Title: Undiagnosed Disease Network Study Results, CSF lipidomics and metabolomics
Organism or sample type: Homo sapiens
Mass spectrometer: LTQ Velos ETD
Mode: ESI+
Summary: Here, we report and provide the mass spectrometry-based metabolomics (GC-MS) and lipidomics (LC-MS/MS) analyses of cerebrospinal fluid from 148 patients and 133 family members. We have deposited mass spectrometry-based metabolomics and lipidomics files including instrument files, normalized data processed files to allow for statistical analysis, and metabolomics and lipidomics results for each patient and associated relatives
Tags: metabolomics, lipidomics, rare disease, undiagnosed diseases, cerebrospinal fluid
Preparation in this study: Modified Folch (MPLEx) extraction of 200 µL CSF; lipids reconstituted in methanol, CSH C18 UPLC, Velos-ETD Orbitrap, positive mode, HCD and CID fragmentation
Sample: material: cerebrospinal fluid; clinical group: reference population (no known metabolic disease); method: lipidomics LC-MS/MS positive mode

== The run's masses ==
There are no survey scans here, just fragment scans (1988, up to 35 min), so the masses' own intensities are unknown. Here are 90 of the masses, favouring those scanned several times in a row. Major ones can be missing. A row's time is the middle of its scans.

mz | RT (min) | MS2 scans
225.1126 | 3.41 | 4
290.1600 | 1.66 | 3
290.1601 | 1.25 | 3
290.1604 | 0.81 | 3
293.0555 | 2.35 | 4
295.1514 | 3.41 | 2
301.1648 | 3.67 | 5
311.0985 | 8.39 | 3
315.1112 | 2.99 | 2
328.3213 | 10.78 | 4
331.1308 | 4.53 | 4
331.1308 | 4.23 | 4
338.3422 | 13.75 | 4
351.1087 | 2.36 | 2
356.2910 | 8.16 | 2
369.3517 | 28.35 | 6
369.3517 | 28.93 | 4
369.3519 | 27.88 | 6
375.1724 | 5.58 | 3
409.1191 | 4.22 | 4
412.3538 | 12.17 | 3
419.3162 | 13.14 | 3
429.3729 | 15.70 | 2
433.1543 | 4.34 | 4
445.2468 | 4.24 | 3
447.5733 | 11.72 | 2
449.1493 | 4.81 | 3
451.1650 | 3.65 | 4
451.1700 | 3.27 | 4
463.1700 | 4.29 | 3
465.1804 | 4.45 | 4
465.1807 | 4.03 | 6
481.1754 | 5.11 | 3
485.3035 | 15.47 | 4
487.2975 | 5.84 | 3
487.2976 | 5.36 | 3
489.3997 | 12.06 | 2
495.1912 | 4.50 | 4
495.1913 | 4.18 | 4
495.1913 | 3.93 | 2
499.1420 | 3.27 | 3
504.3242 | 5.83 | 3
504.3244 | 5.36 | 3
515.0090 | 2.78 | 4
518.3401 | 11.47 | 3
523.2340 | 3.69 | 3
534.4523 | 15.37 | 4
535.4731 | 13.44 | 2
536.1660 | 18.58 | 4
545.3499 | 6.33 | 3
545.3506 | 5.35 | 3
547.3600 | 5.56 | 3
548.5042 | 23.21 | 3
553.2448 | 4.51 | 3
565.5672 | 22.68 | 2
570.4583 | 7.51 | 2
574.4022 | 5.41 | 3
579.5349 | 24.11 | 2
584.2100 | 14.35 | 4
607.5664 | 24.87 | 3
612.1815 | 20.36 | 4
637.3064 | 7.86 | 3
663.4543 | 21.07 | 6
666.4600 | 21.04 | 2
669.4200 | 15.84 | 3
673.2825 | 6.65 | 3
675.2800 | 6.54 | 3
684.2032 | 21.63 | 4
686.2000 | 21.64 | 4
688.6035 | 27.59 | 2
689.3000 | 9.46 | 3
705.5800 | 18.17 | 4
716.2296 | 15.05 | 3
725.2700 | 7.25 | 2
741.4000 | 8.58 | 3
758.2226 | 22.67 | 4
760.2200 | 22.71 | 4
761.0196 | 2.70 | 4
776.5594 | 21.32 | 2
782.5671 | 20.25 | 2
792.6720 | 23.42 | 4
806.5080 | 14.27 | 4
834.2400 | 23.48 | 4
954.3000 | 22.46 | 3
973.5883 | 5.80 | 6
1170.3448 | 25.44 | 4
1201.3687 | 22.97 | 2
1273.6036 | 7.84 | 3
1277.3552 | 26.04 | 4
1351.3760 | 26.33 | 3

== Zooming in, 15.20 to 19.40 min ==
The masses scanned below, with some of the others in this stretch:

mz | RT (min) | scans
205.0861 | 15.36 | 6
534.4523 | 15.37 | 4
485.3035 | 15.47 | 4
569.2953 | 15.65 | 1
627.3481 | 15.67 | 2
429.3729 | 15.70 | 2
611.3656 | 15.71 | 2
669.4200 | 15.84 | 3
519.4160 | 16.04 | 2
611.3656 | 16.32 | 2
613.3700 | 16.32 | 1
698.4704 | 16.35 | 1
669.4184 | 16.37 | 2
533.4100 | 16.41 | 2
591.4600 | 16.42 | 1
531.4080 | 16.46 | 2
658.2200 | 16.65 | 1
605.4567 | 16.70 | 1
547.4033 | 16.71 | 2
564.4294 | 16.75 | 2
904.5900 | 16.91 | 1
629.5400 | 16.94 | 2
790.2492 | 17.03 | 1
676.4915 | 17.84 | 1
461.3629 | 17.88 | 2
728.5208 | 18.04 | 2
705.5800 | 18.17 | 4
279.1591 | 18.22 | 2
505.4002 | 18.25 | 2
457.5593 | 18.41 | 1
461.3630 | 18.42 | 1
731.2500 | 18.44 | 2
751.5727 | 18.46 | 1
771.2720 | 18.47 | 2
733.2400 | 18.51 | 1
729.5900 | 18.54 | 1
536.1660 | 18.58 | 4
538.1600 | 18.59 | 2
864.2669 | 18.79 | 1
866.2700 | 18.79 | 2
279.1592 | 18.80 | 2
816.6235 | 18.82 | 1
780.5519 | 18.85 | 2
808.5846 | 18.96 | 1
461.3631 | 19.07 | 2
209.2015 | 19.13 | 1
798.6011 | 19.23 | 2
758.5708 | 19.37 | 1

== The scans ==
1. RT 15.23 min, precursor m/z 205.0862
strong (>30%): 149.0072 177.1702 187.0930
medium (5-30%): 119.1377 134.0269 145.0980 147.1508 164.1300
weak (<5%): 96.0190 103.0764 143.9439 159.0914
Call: Tentative composition C12H13O3+. A better scan would help confirm this. Much of the strong signal is not assigned to this ion.

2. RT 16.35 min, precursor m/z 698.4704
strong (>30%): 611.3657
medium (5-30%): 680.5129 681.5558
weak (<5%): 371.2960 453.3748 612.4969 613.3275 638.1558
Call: Tentative formulas, best first: C45H65NO3P+, score 0.09.

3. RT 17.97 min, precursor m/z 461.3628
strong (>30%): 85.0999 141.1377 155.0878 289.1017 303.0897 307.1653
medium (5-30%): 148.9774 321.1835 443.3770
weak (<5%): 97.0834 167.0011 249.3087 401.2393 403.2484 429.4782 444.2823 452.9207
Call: Composition C29H49O4+; not identified further. A better scan would help confirm this. Much of the strong signal is not assigned to this ion.

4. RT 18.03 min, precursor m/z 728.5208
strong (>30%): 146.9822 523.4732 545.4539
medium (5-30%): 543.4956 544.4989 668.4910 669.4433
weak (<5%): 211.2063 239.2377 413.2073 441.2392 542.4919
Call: Ion C38H76NNaO8P+, likely [M+Na]+ of C38H76NO8P; structure open. (p = 0.89). Class: Glycerophospholipids.
Assigned peaks: 545.4539: C33H62NaO4+; 523.4732: C33H63O4+; 441.2392: C21H39NaO6P+; 146.9822: C2H5NaO4P+

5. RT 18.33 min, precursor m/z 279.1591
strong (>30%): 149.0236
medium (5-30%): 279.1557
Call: [M+H]+ of C16H22O4; a weak lead is Dibutyl phthalate, CCCCOC(=O)c1ccccc1C(=O)OCCCC or something close to it. (p = 0.52). Class: Benzene and substituted derivatives.
Assigned peaks: 149.0236: C8H5O3+

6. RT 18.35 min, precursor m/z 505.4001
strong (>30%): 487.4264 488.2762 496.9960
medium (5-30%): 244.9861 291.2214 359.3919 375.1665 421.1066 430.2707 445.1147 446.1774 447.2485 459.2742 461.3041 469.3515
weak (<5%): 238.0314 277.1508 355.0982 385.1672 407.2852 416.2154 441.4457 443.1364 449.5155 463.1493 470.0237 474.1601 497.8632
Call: Tentative composition C30H53N2O4+. A better scan would help confirm this.

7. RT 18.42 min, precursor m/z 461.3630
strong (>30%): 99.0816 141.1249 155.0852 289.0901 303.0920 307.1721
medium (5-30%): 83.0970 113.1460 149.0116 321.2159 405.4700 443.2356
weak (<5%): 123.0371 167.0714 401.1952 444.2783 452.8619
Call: Tentative composition C29H49O4+. A better scan would help confirm this. Much of the strong signal is not assigned to this ion.

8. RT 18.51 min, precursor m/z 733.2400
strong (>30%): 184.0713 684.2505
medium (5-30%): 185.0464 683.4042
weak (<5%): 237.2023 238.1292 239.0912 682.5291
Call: Unassigned.

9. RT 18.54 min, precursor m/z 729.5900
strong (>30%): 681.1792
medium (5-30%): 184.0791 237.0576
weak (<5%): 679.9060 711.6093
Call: Tentative composition C41H82N2O6P+. A better scan would help confirm this. Much of the strong signal is not assigned to this ion.

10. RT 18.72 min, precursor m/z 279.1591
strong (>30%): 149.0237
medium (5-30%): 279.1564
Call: Ion C16H23O4+, likely [M+H]+ of C16H22O4; structure open. (p = 0.83). Class: Benzene and substituted derivatives.
Assigned peaks: 279.1564: C16H23O4+ precursor; 149.0237: C8H5O3+

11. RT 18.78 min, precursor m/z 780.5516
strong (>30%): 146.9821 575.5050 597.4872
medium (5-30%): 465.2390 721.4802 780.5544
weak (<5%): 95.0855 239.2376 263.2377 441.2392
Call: Ion C42H80NNaO8P+, likely [M+Na]+ of C42H80NO8P; structure open. (p = 0.83). Class: Glycerophospholipids.
Assigned peaks: 780.5544: C42H80NNaO8P+ precursor; 721.4802: C39H71NaO8P+ (loss of C3H9N); 575.5050: C37H67O4+; 465.2390: C23H39NaO6P+; 146.9821: C2H5NaO4P+

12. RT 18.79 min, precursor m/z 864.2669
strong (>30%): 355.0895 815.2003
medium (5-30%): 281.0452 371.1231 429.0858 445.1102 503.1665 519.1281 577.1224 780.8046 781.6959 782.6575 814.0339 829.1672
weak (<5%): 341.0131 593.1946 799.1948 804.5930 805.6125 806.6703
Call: Reads as siloxane background ion. A better scan would help confirm this. (p = 0.93)

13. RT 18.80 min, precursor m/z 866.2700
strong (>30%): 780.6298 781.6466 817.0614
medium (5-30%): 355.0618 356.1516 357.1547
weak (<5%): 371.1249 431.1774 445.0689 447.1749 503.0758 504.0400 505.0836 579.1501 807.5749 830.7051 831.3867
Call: Reads as siloxane background ion. A better scan would help confirm this. (p = 0.91)

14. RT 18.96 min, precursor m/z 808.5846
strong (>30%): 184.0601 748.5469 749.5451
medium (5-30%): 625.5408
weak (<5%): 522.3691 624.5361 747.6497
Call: Likely the lipid PC 38:5 (C46H82NO8P, [M+H]+). A better scan would help confirm this. (p = 0.73).
Assigned peaks: 624.5361: C41H70NO3+; 184.0601: C8H10NO4+

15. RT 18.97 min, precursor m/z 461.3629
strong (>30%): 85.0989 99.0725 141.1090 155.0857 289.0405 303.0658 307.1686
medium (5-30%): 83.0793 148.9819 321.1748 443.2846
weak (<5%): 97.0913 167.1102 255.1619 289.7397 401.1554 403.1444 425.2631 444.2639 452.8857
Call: Composition C29H49O4+; not identified further. A better scan would help confirm this. Much of the strong signal is not assigned to this ion.

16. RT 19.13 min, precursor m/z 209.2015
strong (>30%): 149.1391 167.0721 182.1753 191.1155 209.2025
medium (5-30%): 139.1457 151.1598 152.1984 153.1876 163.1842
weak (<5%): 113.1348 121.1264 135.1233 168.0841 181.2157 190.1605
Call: Composition C13H25N2+; not identified further. A better scan would help confirm this.

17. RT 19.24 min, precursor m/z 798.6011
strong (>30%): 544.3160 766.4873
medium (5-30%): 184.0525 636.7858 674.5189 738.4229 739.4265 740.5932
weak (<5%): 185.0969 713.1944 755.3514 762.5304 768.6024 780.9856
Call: Ion C45H85NO8P+, likely [M+H]+ of C45H84NO8P; structure open. (p = 0.92). Class: Glycerophospholipids. A better scan would help confirm this.
Assigned peaks: 544.3160: C28H49O8P+•

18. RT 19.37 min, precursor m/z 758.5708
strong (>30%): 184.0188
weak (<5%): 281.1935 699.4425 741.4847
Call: Tentative composition C42H81NO8P+. A better scan would help confirm this. Much of the strong signal is not assigned to this ion.

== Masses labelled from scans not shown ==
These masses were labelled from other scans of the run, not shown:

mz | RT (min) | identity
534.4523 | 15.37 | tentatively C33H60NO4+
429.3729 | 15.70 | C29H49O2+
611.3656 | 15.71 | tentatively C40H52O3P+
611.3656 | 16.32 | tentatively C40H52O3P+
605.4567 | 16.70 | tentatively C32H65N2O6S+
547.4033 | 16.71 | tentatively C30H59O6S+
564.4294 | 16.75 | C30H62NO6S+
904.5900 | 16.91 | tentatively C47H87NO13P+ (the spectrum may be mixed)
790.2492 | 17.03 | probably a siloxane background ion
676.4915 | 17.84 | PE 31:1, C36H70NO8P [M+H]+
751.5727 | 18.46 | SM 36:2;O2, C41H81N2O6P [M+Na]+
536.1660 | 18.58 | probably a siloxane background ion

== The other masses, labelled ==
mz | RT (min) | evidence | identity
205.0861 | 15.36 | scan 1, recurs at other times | tentatively C12H13O3+ (the spectrum may be mixed) (perhaps background, or a peak's tail)
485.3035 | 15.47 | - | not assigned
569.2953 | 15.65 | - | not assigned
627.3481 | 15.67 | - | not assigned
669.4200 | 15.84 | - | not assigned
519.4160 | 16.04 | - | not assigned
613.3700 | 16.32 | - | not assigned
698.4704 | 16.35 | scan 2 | not assigned
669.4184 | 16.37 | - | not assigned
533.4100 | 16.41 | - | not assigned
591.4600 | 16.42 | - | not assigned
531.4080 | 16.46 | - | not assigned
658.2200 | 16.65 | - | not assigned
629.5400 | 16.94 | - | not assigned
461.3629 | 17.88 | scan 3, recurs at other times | probably C29H49O4+ (the spectrum may be mixed) (perhaps background, or a peak's tail)
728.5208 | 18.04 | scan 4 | probably C38H76NO8P [M+Na]+
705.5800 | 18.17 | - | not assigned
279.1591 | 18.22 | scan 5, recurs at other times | tentatively Dibutyl phthalate or an isomer, C16H22O4 [M+H]+, usually a lab contaminant (perhaps background, or a peak's tail)
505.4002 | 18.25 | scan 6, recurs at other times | tentatively C30H53N2O4+ (perhaps background, or a peak's tail)
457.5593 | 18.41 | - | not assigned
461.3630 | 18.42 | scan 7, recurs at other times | tentatively C29H49O4+ (the spectrum may be mixed) (perhaps background, or a peak's tail)
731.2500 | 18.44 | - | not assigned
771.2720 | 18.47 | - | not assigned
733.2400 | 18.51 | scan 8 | not assigned
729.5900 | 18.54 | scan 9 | tentatively C41H82N2O6P+ (the spectrum may be mixed)
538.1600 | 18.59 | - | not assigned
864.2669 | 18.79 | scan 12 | probably a siloxane background ion
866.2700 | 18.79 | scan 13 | probably a siloxane background ion
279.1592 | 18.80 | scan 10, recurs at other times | probably C16H22O4 [M+H]+ (perhaps background, or a peak's tail)
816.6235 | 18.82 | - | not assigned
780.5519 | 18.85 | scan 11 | probably C42H80NO8P [M+Na]+
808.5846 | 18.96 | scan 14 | likely PC 38:5, C46H82NO8P [M+H]+
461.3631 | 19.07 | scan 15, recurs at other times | probably C29H49O4+ (the spectrum may be mixed) (perhaps background, or a peak's tail)
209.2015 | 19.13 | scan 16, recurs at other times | probably C13H25N2+ (perhaps background, or a peak's tail)
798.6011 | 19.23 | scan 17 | probably C45H84NO8P [M+H]+
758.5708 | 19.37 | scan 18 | tentatively C42H81NO8P+ (the spectrum may be mixed)